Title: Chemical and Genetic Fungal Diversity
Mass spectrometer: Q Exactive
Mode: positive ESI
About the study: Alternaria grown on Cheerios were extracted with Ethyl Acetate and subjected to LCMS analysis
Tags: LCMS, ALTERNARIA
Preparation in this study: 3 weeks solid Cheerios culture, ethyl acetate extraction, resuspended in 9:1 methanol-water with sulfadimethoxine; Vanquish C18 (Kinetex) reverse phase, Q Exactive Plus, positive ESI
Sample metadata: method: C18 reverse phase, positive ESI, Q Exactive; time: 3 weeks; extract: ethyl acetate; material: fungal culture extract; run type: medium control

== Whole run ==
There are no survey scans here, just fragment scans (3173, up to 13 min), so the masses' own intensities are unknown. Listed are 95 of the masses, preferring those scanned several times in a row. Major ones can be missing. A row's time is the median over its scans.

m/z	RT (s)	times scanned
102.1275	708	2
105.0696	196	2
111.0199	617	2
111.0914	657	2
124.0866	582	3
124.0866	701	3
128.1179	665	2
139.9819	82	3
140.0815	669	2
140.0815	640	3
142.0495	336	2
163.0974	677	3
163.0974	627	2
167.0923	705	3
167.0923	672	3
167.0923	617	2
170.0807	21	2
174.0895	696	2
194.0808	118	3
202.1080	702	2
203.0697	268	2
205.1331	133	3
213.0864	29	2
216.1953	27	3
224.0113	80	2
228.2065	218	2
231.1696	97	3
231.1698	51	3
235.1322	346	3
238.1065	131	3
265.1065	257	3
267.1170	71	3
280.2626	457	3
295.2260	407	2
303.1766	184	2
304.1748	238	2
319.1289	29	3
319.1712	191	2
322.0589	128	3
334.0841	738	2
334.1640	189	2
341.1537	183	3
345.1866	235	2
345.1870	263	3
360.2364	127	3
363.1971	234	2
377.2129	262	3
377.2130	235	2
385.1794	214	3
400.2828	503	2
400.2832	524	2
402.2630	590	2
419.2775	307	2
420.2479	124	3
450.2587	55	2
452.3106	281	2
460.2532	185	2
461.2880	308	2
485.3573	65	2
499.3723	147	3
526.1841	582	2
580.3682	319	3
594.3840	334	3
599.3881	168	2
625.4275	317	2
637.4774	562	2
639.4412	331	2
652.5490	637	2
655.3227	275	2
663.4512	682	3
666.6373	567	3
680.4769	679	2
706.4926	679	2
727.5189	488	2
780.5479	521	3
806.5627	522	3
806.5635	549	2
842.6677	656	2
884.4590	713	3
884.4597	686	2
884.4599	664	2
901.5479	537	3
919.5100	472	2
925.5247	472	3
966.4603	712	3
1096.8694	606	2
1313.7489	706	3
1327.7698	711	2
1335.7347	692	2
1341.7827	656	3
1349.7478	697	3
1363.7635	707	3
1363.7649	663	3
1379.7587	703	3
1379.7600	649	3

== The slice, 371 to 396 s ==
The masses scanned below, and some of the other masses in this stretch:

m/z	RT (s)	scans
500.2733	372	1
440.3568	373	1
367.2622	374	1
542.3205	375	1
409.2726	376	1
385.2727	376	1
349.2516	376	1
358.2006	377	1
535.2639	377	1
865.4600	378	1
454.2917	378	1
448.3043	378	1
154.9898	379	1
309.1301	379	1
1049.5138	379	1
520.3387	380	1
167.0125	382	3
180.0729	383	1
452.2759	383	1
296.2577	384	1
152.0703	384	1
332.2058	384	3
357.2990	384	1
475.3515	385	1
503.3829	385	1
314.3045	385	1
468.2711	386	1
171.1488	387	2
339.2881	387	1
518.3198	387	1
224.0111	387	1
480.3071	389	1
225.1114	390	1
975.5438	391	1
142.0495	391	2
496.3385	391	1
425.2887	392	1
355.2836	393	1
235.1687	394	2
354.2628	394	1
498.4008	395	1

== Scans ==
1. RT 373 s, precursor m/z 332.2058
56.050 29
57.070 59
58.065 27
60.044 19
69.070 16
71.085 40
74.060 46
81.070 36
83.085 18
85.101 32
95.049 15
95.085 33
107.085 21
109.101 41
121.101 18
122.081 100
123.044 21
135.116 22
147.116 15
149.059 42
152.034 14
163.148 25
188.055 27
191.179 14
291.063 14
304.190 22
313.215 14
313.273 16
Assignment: Best ion formula, uncertain: C16H30NO6+. This spectrum alone may not be enough to confirm it. Estimated probability 0.57.
Fragment ions:
m/z 191.179 C14H23+
m/z 188.055 C7H10NO5+
m/z 163.148 C12H19+
m/z 152.034 C7H6NO3+
m/z 149.059 C9H9O2+
m/z 147.116 C11H15+
m/z 135.116 C10H15+
m/z 123.044 C7H7O2+
m/z 121.101 C9H13+
m/z 109.101 C8H13+
m/z 107.085 C8H11+
m/z 95.085 C7H11+
m/z 95.049 C6H7O+
m/z 85.101 C6H13+
m/z 83.085 C6H11+
m/z 81.070 C6H9+
m/z 71.085 C5H11+
m/z 69.070 C5H9+
m/z 57.070 C4H9+

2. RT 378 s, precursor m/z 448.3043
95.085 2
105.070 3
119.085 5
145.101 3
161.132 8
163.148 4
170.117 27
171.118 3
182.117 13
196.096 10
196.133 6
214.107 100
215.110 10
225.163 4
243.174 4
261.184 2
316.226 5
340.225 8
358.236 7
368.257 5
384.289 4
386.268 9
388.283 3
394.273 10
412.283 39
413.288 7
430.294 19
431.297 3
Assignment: The ion is C26H42NO5+. Estimated probability 1.00.
Fragment ions:
m/z 430.294 C26H40NO4+
m/z 412.283 C26H38NO3+
m/z 394.273 C26H36NO2+
m/z 386.268 C24H36NO3+
m/z 368.257 C24H34NO2+
m/z 358.236 C22H32NO3+
m/z 316.226 C20H30NO2+
m/z 214.107 C10H16NO4+
m/z 196.133 C11H18NO2+
m/z 196.096 C10H14NO3+
m/z 182.117 C10H16NO2+
m/z 170.117 C9H16NO2+
m/z 163.148 C12H19+
m/z 161.132 C12H17+
m/z 119.085 C9H11+

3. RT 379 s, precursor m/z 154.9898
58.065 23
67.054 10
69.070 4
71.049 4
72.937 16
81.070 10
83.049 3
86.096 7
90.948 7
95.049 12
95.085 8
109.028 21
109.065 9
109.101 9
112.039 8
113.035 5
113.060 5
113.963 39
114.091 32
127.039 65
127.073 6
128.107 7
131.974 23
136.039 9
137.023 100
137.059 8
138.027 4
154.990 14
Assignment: Probably not a sample metabolite as such: iron adduct ion, FeC4H7N2O+. A better scan would help confirm this. Estimated probability 0.91.

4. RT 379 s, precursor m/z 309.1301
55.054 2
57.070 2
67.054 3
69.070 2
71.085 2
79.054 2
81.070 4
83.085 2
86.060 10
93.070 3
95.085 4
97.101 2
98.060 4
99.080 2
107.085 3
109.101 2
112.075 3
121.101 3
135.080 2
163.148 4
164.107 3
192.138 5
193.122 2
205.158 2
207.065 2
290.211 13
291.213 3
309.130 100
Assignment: Best ion formula, uncertain: C14H22NaO6+. Estimated probability 0.59.
Fragment ions:
m/z 309.130 precursor
m/z 207.065 C11H11O4+
m/z 193.122 C12H17O2+
m/z 163.148 C12H19+
m/z 135.080 C9H11O+
m/z 121.101 C9H13+
m/z 109.101 C8H13+
m/z 107.085 C8H11+
m/z 99.080 C6H11O+
m/z 97.101 C7H13+
m/z 95.085 C7H11+
m/z 93.070 C7H9+
m/z 83.085 C6H11+
m/z 81.070 C6H9+
m/z 79.054 C6H7+
m/z 71.085 C5H11+
m/z 69.070 C5H9+
m/z 67.054 C5H7+
m/z 57.070 C4H9+
m/z 55.054 C4H7+

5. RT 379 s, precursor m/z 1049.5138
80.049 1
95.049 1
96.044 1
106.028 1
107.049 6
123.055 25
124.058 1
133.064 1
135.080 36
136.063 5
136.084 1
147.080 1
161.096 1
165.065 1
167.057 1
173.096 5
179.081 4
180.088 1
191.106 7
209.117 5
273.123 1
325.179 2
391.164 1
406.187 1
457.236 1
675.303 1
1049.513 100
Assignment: Fragments with one fitting formula: 135.080 C9H11O+, 123.055 C6H7N2O+, 107.049 C7H7O+. No confident formula. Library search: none.

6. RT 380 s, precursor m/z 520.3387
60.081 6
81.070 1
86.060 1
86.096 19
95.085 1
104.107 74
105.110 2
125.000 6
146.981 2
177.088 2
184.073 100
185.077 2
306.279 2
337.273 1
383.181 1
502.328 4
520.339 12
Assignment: Likely formula C26H50NO7P ([M+H]+, ion C26H51NO7P+). Estimated probability 0.95.
Fragment ions:
m/z 520.339 precursor
m/z 502.328 C26H49NO6P+
m/z 184.073 C5H15NO4P+
m/z 125.000 C2H6O4P+
m/z 104.107 C5H14NO+
m/z 86.096 C5H12N+
m/z 60.081 C3H10N+

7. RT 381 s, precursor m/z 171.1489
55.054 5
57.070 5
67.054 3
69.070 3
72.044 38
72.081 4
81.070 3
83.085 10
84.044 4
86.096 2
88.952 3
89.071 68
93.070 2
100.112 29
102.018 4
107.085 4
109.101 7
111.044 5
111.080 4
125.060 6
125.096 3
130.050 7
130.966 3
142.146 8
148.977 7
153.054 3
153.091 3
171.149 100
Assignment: Likely formula C9H18N2O ([M+H]+, ion C9H19N2O+). Estimated probability 0.87.
Structure candidates for C9H18N2O [M+H]+, most likely first:
3-Cyclohexyl-1,1-dimethylurea, CN(C)C(=O)NC1CCCCC1 25%
1-Cyclohexyl-3-ethylurea, CCNC(=O)NC1CCCCC1 3%
something else 72%
Fragment ions:
m/z 171.149 precursor
m/z 111.080 C7H11O+
m/z 109.101 C8H13+
m/z 107.085 C8H11+
m/z 100.112 C6H14N+
m/z 89.071 C3H9N2O+
m/z 84.044 C4H6NO+
m/z 83.085 C6H11+
m/z 81.070 C6H9+
m/z 72.081 C4H10N+
m/z 72.044 C3H6NO+
m/z 69.070 C5H9+
m/z 67.054 C5H7+
m/z 57.070 C4H9+
m/z 55.054 C4H7+

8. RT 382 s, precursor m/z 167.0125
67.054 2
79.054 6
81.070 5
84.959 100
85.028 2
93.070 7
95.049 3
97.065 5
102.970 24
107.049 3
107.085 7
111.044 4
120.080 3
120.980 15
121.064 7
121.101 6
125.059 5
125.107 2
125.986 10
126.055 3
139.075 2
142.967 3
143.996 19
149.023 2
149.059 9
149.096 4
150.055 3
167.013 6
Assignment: Reads as inorganic or metal-containing ion. Estimated probability 0.80.

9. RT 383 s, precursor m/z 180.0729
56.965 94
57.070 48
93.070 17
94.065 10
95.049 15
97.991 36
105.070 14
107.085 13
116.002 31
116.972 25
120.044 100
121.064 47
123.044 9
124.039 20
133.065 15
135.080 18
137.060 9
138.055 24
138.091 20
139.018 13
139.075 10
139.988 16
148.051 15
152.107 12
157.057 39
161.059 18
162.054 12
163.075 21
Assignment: Best ion formula, uncertain: C10H11O3+. What was isolated is the M+1 isotope of that ion.

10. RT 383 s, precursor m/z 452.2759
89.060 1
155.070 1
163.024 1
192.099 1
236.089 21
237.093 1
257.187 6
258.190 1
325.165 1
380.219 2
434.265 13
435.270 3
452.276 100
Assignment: Tentatively Antibiotic PF 1052, CCC(C)C1C(=O)C(=C(O)C2C3C(C)CC(C)CC3C=CC2C2(C)OC2C)C(=O)N1C or a related isomer (C26H39NO4, [M+Na]+). Estimated probability 0.54.
Fragment ions:
m/z 452.276 precursor
m/z 434.265 C26H37NNaO3+
m/z 380.219 C22H31NNaO3+
m/z 257.187 C16H26NaO+
m/z 236.089 C10H15NNaO4+

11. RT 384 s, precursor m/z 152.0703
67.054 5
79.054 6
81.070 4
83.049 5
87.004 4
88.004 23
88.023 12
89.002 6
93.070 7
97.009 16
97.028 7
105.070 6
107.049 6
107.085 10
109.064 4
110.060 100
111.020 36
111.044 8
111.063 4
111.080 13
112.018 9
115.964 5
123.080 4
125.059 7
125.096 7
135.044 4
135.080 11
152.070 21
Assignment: Likely formula C8H9NO2 ([M+H]+, ion C8H10NO2+).

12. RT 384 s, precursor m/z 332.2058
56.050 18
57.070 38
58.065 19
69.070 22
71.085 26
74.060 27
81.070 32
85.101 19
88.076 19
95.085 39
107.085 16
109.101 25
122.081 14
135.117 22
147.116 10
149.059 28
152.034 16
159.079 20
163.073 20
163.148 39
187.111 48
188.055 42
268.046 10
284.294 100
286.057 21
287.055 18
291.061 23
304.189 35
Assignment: Best ion formula, uncertain: C16H30NO6+. This spectrum alone may not be enough to confirm it. Estimated probability 0.66.
Fragment ions:
m/z 188.055 C7H10NO5+
m/z 187.111 C13H15O+
m/z 163.148 C12H19+
m/z 159.079 C11H11O+
m/z 152.034 C7H6NO3+
m/z 149.059 C9H9O2+
m/z 147.116 C11H15+
m/z 135.117 C10H15+
m/z 109.101 C8H13+
m/z 107.085 C8H11+
m/z 95.085 C7H11+
m/z 85.101 C6H13+
m/z 81.070 C6H9+
m/z 71.085 C5H11+
m/z 69.070 C5H9+
m/z 57.070 C4H9+

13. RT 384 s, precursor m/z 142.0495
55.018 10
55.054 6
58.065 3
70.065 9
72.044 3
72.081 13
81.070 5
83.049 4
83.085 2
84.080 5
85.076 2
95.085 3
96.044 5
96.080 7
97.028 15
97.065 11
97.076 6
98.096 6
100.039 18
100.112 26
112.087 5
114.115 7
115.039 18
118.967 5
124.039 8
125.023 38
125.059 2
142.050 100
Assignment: The ion is C6H8NO3+. A better scan would help confirm this. Estimated probability 0.97.
Fragment ions:
m/z 142.050 precursor
m/z 125.023 C6H5O3+
m/z 124.039 C6H6NO2+
m/z 115.039 C5H7O3+
m/z 100.039 C4H6NO2+
m/z 97.028 C5H5O2+
m/z 96.044 C5H6NO+
m/z 83.049 C5H7O+
m/z 72.044 C3H6NO+
m/z 70.065 C4H8N+
m/z 58.065 C3H8N+
m/z 55.054 C4H7+
m/z 55.018 C3H3O+

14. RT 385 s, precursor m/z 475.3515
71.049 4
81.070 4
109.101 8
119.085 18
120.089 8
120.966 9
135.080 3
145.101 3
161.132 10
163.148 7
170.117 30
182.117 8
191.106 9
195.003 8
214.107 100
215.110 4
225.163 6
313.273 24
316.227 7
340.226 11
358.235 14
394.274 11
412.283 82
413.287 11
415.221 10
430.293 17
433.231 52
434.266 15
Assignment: Precursor loses C2H7N to 430.293. Fragments with one fitting formula: 170.117 C9H16NO2+, 163.148 C12H19+, 161.132 C12H17+, 119.085 C9H11+, 109.101 C8H13+. No confident formula. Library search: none.

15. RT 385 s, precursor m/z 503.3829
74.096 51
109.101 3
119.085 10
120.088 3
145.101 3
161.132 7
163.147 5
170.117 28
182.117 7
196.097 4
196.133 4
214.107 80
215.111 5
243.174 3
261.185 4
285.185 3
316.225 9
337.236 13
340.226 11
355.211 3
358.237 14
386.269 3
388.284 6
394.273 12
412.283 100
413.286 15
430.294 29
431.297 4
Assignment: Fragments with one fitting formula: 170.117 C9H16NO2+, 163.147 C12H19+, 161.132 C12H17+, 119.085 C9H11+, 74.096 C4H12N+. Ranked ion formulas (unconfirmed): C30H51N2O4+, score 0.24. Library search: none.

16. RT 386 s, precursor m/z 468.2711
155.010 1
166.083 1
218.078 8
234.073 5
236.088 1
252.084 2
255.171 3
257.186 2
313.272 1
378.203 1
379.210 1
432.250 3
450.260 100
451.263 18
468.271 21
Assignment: Likely formula C26H39NO5 ([M+Na]+, ion C26H39NNaO5+). Estimated probability 0.88.
Fragment ions:
m/z 468.271 precursor
m/z 450.260 C26H37NNaO4+
m/z 234.073 C10H13NNaO4+
m/z 218.078 C10H13NNaO3+

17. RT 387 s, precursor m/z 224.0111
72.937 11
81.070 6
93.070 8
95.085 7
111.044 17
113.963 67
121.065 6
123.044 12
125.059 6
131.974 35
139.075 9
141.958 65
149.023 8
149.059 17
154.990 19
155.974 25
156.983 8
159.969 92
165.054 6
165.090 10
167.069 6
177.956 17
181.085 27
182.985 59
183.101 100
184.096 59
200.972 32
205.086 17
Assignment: Probably not a sample metabolite as such: iron adduct ion, FeC7H10N3O2+. Estimated probability 0.90.

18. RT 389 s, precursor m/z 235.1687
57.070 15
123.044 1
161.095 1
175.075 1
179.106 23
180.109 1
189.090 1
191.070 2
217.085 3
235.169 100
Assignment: Likely 3,5-Ditert-butyl-4-hydroxybenzaldehyde, CC(C)(C)c1cc(C=O)cc(C(C)(C)C)c1O (C15H22O2, [M+H]+). Estimated probability 0.87.
Structure candidates for C15H22O2 [M+H]+, most likely first:
3,5-Ditert-butyl-4-hydroxybenzaldehyde, CC(C)(C)c1cc(C=O)cc(C(C)(C)C)c1O 87%
3,5-Di-tert-butylsalicylaldehyde, CC(C)(C)c1cc(C=O)c(O)c(C(C)(C)C)c1 6%
something else 7%
Fragment ions:
m/z 235.169 precursor
m/z 179.106 C11H15O2+
m/z 123.044 C7H7O2+
m/z 57.070 C4H9+

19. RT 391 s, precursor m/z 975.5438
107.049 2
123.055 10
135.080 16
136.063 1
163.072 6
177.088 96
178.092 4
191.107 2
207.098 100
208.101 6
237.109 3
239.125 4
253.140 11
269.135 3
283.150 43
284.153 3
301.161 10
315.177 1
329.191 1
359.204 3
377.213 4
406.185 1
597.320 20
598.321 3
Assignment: Fragments with one fitting formula: 135.080 C9H11O+, 123.055 C6H7N2O+. No confident formula. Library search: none.

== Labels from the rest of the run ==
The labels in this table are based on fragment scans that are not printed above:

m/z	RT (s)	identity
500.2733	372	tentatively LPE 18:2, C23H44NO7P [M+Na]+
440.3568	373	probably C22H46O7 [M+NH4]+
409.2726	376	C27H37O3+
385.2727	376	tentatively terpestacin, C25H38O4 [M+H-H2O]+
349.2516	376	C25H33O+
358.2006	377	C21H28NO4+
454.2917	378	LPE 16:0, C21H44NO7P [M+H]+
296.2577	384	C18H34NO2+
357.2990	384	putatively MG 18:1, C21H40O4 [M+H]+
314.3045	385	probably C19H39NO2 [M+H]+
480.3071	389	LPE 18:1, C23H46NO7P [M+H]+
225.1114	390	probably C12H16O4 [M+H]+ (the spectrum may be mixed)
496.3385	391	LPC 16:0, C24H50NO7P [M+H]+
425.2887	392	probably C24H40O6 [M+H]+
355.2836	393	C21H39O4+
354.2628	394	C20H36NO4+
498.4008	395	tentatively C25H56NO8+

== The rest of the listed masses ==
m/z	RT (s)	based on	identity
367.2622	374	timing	probably [M+H-2H2O]+ of the molecule that gives 385.2727 (tentatively terpestacin)
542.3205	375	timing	probably [M+Na]+ of the molecule that gives 520.3387 (C26H50NO7P)
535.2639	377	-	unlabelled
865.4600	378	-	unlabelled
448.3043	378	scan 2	C26H42NO5+
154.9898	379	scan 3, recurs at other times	probably an iron adduct ion (perhaps background, or a peak's tail)
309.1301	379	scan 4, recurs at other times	tentatively C14H22NaO6+ (perhaps background, or a peak's tail)
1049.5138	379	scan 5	unlabelled
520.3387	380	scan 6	probably C26H50NO7P [M+H]+
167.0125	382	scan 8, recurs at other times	probably an inorganic or metal-containing ion (perhaps background, or a peak's tail)
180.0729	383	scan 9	perhaps an isotope peak of C10H11O3+
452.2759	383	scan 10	tentatively Antibiotic PF 1052 or an isomer, C26H39NO4 [M+Na]+
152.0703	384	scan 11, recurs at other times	probably C8H9NO2 [M+H]+ (perhaps background, or a peak's tail)
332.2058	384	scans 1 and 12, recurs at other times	tentatively C16H30NO6+ (perhaps background, or a peak's tail)
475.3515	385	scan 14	unlabelled
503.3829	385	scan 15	unlabelled
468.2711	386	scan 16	probably C26H39NO5 [M+Na]+
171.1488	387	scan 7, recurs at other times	probably C9H18N2O [M+H]+ (perhaps background, or a peak's tail)
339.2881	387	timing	probably [M+H-H2O]+ of the molecule that gives 357.2990 (putatively MG 18:1)
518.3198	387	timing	probably [M+Na]+ of the molecule that gives 496.3385 (LPC 16:0)
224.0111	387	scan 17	probably an iron adduct ion
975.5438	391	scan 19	unlabelled
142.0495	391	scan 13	probably C6H8NO3+
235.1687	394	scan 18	likely 3,5-Ditert-butyl-4-hydroxybenzaldehyde, C15H22O2 [M+H]+, usually a lab contaminant

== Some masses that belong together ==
- At 376 s, 2 masses probably come from one molecule, tentatively terpestacin (C25H38O4): 385.2727 [M+H-H2O]+ and 367.2622 [M+H-2H2O]+.
- At 380 s, 2 masses probably come from one molecule, C26H50NO7P: 520.3387 [M+H]+ and 542.3205 [M+Na]+.
- At 384 s, 2 masses probably come from one molecule, putatively MG 18:1 (C21H40O4): 357.2990 [M+H]+ and 339.2881 [M+H-H2O]+.
- At 391 s, 2 masses probably come from one molecule, LPC 16:0 (C24H50NO7P): 496.3385 [M+H]+ and 518.3198 [M+Na]+.